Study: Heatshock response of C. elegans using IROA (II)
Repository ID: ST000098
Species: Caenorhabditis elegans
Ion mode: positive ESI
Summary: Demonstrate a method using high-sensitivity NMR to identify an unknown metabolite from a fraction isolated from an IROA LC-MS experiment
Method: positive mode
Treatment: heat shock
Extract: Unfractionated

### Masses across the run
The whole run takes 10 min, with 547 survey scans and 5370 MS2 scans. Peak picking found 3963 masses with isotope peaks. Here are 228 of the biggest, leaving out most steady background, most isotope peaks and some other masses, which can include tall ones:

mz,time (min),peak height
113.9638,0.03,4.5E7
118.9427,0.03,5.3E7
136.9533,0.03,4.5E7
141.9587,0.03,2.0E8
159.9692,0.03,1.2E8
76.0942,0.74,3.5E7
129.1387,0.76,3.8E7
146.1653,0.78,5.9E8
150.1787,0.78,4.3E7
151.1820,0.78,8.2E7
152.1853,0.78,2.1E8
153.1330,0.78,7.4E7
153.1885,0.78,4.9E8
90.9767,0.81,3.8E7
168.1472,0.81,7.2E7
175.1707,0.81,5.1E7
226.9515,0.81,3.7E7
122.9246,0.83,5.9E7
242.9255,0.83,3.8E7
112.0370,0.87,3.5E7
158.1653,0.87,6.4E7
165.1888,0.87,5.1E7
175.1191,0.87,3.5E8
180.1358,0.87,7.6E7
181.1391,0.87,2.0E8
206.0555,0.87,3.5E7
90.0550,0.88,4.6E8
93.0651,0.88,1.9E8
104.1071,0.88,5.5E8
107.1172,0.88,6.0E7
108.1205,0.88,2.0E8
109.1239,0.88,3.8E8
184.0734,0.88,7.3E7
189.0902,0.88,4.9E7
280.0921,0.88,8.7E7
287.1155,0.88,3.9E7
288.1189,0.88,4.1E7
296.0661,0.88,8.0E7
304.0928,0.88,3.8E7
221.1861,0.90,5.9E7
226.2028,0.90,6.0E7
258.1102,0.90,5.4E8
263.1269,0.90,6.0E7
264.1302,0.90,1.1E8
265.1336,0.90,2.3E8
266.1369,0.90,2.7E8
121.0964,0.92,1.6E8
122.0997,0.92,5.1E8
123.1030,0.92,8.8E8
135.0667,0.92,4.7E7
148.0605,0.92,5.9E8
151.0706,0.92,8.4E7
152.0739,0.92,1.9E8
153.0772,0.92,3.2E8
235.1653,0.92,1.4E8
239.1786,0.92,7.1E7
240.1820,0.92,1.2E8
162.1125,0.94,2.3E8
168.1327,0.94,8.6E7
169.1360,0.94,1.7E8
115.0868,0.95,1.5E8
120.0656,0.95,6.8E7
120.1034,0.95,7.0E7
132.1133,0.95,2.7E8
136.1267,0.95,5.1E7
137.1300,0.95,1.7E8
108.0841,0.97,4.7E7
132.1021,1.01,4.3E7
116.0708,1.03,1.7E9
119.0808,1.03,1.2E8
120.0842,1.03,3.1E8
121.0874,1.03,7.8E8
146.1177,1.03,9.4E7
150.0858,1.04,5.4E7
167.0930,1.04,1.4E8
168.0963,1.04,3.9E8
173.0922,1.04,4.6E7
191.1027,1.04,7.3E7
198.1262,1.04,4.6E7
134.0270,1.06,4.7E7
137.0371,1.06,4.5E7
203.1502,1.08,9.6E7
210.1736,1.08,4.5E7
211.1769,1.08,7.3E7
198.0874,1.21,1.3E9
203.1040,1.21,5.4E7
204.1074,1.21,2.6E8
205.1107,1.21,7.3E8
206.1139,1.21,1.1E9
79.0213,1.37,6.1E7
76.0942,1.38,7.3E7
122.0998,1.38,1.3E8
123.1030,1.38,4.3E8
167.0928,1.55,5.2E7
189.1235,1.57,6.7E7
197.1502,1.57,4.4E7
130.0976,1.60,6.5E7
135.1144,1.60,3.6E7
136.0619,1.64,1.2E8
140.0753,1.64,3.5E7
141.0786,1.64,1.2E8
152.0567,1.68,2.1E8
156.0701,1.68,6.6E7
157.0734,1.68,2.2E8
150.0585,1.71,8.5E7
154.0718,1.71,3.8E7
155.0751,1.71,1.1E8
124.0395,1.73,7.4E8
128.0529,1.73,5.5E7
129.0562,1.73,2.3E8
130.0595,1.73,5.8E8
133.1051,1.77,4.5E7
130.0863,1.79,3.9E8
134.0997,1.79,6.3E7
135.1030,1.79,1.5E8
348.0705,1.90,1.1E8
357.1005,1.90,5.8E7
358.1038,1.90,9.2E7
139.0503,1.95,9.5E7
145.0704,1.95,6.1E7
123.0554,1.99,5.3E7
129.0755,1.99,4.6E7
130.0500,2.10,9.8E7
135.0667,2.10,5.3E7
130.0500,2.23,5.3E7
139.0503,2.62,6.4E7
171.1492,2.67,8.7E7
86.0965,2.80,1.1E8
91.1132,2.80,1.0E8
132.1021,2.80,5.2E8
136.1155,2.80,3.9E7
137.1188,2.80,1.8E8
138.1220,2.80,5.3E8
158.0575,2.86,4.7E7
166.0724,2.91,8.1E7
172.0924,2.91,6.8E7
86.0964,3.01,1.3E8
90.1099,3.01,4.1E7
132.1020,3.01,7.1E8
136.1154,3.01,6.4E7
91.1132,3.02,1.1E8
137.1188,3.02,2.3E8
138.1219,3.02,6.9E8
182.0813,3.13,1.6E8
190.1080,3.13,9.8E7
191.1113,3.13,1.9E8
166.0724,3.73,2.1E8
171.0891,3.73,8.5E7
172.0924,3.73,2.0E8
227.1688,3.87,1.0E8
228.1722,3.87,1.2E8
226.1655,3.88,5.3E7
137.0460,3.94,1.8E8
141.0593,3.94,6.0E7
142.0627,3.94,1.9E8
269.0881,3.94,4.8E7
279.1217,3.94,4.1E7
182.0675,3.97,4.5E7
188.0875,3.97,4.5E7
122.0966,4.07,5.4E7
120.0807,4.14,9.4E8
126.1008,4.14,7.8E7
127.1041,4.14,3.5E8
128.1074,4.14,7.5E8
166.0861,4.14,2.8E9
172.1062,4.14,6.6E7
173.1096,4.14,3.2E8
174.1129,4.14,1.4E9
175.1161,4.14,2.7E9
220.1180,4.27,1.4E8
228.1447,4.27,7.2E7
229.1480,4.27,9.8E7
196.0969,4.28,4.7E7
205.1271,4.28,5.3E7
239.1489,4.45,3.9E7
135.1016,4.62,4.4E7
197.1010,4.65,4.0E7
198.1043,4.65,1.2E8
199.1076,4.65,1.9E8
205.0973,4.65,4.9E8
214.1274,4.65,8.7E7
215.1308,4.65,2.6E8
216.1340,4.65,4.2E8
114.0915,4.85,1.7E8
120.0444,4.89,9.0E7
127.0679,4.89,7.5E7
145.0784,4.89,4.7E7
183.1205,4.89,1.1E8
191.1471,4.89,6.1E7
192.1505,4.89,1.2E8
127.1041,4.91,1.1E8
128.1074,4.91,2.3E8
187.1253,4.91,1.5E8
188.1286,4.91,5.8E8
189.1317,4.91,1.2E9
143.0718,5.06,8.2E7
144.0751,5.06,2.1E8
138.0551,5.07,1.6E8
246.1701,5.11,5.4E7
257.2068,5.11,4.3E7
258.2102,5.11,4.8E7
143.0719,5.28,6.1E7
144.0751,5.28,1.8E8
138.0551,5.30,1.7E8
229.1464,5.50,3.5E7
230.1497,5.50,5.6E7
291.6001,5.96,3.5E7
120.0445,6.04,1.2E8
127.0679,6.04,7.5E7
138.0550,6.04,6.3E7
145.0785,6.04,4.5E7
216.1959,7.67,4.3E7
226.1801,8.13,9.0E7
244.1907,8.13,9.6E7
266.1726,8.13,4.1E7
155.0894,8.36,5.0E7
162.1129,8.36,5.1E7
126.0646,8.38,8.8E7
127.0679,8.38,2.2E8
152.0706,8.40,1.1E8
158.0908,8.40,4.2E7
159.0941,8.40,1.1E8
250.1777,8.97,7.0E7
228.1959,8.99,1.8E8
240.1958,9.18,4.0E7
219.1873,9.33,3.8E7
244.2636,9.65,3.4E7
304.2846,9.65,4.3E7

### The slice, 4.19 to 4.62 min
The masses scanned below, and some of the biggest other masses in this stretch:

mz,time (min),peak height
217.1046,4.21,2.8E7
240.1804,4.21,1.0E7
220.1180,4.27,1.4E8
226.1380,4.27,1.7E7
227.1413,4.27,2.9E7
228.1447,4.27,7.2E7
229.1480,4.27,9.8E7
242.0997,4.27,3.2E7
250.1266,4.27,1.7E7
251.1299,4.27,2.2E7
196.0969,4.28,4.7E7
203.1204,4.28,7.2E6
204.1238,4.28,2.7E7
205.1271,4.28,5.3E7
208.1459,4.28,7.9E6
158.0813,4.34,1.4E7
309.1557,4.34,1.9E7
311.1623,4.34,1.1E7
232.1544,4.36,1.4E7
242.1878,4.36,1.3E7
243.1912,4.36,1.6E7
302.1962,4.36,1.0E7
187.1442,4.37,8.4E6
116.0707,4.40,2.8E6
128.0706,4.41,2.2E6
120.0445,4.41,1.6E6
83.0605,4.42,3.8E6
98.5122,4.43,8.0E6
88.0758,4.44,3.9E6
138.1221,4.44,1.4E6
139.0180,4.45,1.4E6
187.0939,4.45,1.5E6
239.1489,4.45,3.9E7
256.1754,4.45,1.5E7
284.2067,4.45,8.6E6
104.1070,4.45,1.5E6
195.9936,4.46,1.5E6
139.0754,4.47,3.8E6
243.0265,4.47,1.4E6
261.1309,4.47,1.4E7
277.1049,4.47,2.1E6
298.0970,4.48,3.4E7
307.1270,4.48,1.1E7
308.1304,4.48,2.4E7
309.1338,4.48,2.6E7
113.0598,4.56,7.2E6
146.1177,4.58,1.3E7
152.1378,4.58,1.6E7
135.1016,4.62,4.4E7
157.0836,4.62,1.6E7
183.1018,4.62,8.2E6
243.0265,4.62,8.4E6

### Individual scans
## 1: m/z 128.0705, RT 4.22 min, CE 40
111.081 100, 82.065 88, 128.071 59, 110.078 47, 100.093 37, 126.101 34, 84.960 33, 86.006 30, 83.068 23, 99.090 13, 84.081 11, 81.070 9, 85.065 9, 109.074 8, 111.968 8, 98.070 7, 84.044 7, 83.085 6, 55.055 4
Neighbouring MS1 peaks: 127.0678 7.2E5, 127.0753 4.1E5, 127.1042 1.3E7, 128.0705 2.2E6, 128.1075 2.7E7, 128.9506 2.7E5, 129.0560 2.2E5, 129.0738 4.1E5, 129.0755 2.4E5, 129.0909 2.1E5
The ion is C6H10NO2+. This scan alone may not settle the call. The spectrum may be mixed.

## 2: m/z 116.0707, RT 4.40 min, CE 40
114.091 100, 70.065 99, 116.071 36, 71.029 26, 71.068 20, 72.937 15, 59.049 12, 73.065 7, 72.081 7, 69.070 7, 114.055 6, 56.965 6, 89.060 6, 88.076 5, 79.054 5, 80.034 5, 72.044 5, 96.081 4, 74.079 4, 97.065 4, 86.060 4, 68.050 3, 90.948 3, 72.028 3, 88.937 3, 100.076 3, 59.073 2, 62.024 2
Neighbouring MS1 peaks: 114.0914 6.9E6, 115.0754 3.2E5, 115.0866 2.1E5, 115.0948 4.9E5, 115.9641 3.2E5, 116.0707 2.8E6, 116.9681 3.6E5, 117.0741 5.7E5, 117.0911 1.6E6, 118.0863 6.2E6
Neutral losses: CH2O2 to 70.065. Small ions: 114.055 C5H8NO2+, 89.060 C4H9O2+, 88.076 C4H10NO+, 73.065 C4H9O+, 72.081 C4H10N+, 70.065 C4H8N+, 69.070 C5H9+, 59.049 C3H7O+. No confident formula. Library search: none.

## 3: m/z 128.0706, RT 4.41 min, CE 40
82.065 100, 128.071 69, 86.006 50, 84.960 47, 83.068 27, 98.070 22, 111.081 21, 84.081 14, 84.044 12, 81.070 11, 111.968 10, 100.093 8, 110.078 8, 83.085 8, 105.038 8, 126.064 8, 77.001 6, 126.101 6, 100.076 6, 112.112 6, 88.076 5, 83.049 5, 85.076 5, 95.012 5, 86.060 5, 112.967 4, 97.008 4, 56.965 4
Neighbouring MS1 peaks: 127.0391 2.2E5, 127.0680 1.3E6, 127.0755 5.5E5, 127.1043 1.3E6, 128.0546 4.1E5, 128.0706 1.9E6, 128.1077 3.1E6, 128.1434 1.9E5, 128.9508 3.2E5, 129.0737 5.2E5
Neutral losses: CH2O2 to 82.065. Small ions: 100.076 C5H10NO+, 88.076 C4H10NO+, 84.081 C5H10N+, 84.044 C4H6NO+, 83.049 C5H7O+, 82.065 C5H8N+, 81.070 C6H9+. No confident formula. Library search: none. The spectrum may be mixed.

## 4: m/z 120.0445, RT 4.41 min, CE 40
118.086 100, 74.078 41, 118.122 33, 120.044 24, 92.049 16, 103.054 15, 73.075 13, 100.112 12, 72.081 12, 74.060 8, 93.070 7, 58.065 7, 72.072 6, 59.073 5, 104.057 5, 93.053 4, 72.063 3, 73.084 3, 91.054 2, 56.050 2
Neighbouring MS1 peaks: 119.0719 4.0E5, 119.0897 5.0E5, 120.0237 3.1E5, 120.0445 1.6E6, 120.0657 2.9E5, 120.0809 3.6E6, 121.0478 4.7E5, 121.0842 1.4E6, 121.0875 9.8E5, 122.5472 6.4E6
Small ions: 92.049 C6H6N+, 58.065 C3H8N+. No confident formula. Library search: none. The spectrum may be mixed.

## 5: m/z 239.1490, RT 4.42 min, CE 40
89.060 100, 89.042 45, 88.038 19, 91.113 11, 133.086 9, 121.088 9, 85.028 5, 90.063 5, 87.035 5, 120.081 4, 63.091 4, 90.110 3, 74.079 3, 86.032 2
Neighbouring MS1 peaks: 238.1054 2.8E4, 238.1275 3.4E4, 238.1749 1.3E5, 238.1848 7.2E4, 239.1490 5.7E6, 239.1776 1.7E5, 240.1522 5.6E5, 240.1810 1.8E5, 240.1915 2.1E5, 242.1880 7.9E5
C10H23O6+; most likely C10H22O6 as [M+H]+. No structure assigned.
Structure candidates for C10H22O6 [M+H]+, most likely first: pentaethylene glycol, OCCOCCOCCOCCOCCO 0.31; something else 0.69
Peak assignments: 133.086 = C6H13O3+; 89.060 = C4H9O2+; 85.028 = C4H5O2+

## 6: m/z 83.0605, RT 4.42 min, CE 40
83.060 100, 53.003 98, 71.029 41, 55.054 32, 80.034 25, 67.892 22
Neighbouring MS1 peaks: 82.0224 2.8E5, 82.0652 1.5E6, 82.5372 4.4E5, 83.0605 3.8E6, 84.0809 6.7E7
The ion is C4H7N2+. This scan alone may not settle the call. Some main peaks are unassigned, so the spectrum may be mixed.

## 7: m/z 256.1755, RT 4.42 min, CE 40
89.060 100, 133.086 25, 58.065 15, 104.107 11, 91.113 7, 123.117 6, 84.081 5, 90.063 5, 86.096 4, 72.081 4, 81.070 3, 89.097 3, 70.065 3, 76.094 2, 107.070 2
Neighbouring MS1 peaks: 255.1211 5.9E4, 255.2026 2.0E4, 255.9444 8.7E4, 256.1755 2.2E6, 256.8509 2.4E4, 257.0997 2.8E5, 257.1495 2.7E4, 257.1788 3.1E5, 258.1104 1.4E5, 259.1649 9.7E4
Tentatively pentaethylene glycol, OCCOCCOCCOCCOCCO (C10H22O6, [M+NH4]+).
Structure candidates for C10H22O6 [M+NH4]+, most likely first: pentaethylene glycol, OCCOCCOCCOCCOCCO 0.53; something else 0.47
Peak assignments: 133.086 = C6H13O3+; 123.117 = C9H15+; 89.060 = C4H9O2+

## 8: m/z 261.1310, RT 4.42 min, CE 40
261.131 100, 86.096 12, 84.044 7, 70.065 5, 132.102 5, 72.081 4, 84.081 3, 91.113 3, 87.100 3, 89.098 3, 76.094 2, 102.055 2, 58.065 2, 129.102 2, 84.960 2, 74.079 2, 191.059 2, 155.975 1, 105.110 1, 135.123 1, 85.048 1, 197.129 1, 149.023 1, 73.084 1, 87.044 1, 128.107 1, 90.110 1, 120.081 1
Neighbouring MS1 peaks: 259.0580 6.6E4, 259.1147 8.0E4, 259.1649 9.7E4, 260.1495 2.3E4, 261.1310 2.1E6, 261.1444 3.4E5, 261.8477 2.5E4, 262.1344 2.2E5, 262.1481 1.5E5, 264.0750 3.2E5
Elutes with scan 7, and the two masses fit one molecule, C10H22O6, as [M+NH4]+ there and [M+Na]+ here. Without that clue: Small ions: 132.102 C6H14NO2+, 129.102 C6H13N2O+, 128.107 C7H14NO+, 120.081 C8H10N+, 102.055 C4H8NO2+, 86.096 C5H12N+, 84.081 C5H10N+, 84.044 C4H6NO+, 72.081 C4H10N+, 70.065 C4H8N+, 58.065 C3H8N+. No confident formula. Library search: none.

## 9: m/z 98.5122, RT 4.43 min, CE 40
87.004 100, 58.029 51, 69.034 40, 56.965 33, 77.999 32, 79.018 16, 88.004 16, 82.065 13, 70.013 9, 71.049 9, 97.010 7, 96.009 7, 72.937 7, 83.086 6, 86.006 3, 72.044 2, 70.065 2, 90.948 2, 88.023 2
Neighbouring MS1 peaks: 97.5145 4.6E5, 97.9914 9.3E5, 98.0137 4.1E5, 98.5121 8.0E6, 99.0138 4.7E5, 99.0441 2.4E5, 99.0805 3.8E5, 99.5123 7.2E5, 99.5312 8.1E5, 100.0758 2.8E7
No confident formula. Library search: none.

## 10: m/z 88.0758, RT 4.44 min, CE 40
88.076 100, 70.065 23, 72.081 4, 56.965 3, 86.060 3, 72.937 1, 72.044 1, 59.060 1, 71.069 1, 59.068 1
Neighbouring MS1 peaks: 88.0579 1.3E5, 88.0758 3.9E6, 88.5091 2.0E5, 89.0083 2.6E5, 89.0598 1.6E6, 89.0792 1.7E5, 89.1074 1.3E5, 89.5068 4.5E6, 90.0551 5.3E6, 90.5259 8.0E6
C4H10NO+; most likely C4H9NO as [M+H]+. No structure assigned.
Structure candidates for C4H9NO [M+H]+, most likely first: Morpholine, C1COCCN1 0.22; 2-(1-Aziridinyl)ethanol, OCCN1CC1 0.10; Dimethylacetamide, CC(=O)N(C)C 0.10; 1-hydroxypyrrolidine, ON1CCCC1 0.04; something else 0.54
Peak assignments: 88.076 = precursor; 72.044 = C3H6NO+ (CH4 lost); 70.065 = C4H8N+ (H2O lost)

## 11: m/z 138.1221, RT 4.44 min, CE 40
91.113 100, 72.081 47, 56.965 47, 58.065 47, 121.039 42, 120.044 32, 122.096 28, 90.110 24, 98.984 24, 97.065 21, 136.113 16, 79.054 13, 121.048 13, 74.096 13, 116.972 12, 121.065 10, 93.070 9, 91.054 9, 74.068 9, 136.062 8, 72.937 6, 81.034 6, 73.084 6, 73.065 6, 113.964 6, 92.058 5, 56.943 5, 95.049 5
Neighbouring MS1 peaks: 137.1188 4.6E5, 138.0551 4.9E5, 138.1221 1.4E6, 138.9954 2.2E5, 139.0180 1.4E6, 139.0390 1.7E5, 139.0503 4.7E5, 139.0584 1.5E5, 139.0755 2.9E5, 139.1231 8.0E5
No confident formula. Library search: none.

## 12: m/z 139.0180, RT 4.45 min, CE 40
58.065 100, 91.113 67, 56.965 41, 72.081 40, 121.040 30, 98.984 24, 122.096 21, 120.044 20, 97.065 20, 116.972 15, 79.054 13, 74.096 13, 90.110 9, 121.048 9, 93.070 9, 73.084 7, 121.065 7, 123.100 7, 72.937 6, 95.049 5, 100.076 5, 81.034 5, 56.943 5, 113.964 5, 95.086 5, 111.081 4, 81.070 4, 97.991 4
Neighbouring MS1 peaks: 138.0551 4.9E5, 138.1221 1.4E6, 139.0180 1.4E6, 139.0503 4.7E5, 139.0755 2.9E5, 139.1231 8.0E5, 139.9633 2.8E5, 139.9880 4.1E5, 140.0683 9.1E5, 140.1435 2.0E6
No confident formula. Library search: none. The spectrum may be mixed.

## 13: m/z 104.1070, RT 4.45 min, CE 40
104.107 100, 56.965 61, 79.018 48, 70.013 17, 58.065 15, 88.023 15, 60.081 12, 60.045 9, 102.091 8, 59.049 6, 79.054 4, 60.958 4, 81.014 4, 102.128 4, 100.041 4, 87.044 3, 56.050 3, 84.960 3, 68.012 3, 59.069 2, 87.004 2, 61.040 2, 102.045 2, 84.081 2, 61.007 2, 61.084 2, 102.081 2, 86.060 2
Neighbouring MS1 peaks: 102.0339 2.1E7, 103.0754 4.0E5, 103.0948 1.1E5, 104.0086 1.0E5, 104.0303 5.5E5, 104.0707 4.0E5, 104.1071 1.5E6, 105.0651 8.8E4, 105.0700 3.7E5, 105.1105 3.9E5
Neutral losses: C2H6O to 58.065. Small ions: 102.091 C5H12NO+, 60.081 C3H10N+, 60.045 C2H6NO+, 59.049 C3H7O+, 58.065 C3H8N+. No confident formula. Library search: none.

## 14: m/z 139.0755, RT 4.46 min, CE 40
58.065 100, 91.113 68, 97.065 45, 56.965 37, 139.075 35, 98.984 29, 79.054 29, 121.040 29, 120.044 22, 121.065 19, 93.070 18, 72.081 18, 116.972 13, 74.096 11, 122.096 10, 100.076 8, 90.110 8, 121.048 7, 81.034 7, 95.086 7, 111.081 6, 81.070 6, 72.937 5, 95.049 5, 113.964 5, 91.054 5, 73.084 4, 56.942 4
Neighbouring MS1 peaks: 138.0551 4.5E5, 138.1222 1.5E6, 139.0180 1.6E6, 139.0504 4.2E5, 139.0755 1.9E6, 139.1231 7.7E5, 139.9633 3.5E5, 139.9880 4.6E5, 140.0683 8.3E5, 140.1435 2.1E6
Best ion formula, uncertain: C8H11O2+. Some main peaks are unassigned, so the spectrum may be mixed. The spectrum may be mixed.

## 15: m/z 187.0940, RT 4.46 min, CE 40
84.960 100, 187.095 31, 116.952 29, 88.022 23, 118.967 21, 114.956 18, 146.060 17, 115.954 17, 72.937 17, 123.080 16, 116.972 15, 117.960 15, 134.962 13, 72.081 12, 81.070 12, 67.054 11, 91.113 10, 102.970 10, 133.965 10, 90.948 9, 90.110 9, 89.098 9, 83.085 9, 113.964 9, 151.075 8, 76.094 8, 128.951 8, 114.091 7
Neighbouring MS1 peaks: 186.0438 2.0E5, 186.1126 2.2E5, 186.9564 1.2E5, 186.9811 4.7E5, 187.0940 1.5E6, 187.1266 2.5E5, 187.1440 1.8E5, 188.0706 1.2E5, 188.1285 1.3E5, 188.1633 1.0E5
Small ions: 114.091 C6H12NO+. No confident formula. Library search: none.

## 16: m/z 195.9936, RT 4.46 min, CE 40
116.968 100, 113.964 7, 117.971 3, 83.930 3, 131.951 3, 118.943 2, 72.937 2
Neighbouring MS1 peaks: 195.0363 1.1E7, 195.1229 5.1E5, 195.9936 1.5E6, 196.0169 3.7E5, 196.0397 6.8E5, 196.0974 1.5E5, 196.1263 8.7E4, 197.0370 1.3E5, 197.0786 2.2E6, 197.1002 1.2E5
Reads as inorganic or metal-containing ion. The spectrum may be mixed.

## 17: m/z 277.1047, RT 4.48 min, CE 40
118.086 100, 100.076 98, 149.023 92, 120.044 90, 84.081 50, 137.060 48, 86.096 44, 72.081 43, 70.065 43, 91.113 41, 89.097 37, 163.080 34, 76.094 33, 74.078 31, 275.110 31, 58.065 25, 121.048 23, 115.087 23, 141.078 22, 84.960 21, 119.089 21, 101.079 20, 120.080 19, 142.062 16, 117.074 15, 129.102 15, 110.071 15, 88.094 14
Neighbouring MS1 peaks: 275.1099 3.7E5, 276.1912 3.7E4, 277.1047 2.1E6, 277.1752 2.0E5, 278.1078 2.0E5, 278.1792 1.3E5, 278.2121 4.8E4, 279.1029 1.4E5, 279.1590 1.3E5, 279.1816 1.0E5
Appears at about the same time as scan 7, and together they fit one molecule, C10H22O6, as [M+NH4]+ there and [M+K]+ here. Without that clue: Candidate ion formulas, none certain: C11H13N6O3+ 0.52. If right, neutral C11H12N6O3, [M+H]+. Assuming C11H13N6O3+: assigned ions: 142.062 C5H8N3O2+, 120.080 C8H10N+, 120.044 C7H6NO+, 110.071 C5H8N3+, 100.076 C5H10NO+, 84.081 C5H10N+, 70.065 C4H8N+, 58.065 C3H8N+. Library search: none.

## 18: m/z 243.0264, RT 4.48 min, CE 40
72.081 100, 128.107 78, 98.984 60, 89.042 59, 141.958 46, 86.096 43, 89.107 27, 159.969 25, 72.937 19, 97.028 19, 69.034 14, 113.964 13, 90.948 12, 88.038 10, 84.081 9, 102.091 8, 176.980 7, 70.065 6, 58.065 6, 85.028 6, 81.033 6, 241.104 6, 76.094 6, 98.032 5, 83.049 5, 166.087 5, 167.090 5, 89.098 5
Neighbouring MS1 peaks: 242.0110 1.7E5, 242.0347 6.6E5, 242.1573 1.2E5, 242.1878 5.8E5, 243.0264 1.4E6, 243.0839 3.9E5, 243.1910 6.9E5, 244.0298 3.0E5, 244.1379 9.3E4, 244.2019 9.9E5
Small ions: 97.028 C5H5O2+, 85.028 C4H5O2+, 83.049 C5H7O+, 81.033 C5H5O+, 69.034 C4H5O+, 58.065 C3H8N+. No confident formula. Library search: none.

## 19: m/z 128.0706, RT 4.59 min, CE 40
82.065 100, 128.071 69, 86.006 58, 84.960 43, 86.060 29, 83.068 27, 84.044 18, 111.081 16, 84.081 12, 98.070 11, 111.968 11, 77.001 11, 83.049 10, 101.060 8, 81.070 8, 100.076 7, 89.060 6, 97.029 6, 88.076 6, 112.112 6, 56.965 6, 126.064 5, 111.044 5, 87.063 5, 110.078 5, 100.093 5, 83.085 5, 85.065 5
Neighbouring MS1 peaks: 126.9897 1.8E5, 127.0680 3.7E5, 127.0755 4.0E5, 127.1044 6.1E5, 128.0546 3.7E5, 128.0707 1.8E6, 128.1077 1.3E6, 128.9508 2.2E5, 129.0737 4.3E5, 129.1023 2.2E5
Neutral losses: CH2O2 to 82.065. Small ions: 111.044 C6H7O2+, 101.060 C5H9O2+, 100.076 C5H10NO+, 97.029 C5H5O2+, 88.076 C4H10NO+, 86.060 C4H8NO+, 85.065 C5H9O+, 84.081 C5H10N+, 84.044 C4H6NO+, 83.049 C5H7O+, 82.065 C5H8N+, 81.070 C6H9+. No confident formula. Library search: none. The spectrum may be mixed.

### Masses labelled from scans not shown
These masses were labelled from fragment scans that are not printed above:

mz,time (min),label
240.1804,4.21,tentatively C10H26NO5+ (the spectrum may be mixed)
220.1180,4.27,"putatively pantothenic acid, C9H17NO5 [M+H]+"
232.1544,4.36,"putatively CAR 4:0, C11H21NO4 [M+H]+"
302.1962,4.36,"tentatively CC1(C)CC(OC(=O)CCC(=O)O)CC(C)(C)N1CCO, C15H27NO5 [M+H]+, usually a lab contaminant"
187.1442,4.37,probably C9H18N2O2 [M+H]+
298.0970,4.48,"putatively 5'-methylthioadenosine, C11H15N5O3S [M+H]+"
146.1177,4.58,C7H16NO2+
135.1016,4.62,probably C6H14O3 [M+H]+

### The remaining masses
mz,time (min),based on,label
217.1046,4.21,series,"probably a PEG-type polymer or detergent, one of a series with steps of C2H4O"
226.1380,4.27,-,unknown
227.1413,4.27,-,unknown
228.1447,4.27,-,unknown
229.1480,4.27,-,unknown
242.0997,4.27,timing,probably [M+Na]+ of the molecule that gives 220.1180 (putatively pantothenic acid)
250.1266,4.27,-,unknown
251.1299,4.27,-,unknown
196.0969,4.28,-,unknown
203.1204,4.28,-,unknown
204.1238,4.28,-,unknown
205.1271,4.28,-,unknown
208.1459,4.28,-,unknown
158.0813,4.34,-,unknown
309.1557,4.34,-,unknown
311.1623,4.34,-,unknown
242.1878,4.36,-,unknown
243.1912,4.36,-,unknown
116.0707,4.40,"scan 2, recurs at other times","unknown (perhaps background, or a peak's tail)"
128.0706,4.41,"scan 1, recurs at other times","probably C6H10NO2+ (the spectrum may be mixed) (perhaps background, or a peak's tail)"
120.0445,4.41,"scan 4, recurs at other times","unknown (perhaps background, or a peak's tail)"
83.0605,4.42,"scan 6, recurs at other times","probably C4H7N2+ (the spectrum may be mixed) (perhaps background, or a peak's tail)"
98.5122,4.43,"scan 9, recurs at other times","unknown (perhaps background, or a peak's tail)"
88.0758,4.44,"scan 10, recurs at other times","probably C4H9NO [M+H]+ (perhaps background, or a peak's tail)"
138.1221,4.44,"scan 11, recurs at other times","unknown (perhaps background, or a peak's tail)"
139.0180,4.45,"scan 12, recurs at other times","unknown (perhaps background, or a peak's tail)"
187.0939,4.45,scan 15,unknown
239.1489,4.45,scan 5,probably C10H22O6 [M+H]+
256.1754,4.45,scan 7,"tentatively pentaethylene glycol, C10H22O6 [M+NH4]+, usually a lab contaminant"
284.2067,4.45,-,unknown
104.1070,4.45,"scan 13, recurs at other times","unknown (perhaps background, or a peak's tail)"
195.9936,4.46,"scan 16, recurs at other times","probably an inorganic or metal-containing ion (perhaps background, or a peak's tail)"
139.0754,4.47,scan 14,tentatively C8H11O2+ (the spectrum may be mixed)
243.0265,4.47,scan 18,unknown
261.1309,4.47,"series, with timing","probably [M+Na]+ of the molecule that gives 256.1754 (tentatively pentaethylene glycol), usually a lab contaminant"
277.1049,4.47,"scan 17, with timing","probably [M+K]+ of the molecule that gives 256.1754 (tentatively pentaethylene glycol), usually a lab contaminant"
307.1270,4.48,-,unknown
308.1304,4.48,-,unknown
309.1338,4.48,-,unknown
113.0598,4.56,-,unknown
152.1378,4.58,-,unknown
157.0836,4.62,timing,probably [M+Na]+ of the molecule that gives 135.1016 (C6H14O3)
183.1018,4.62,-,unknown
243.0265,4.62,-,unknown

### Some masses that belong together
- At 4.27 min, 2 masses probably come from one molecule, putatively pantothenic acid (C9H17NO5): 220.1180 [M+H]+ and 242.0997 [M+Na]+.
- At 4.45 min, 3 masses probably come from one molecule, tentatively pentaethylene glycol (C10H22O6), usually a lab contaminant: 256.1754 [M+NH4]+, 261.1309 [M+Na]+ and 277.1049 [M+K]+.
- At 4.62 min, 2 masses probably come from one molecule, C6H14O3: 135.1016 [M+H]+ and 157.0836 [M+Na]+.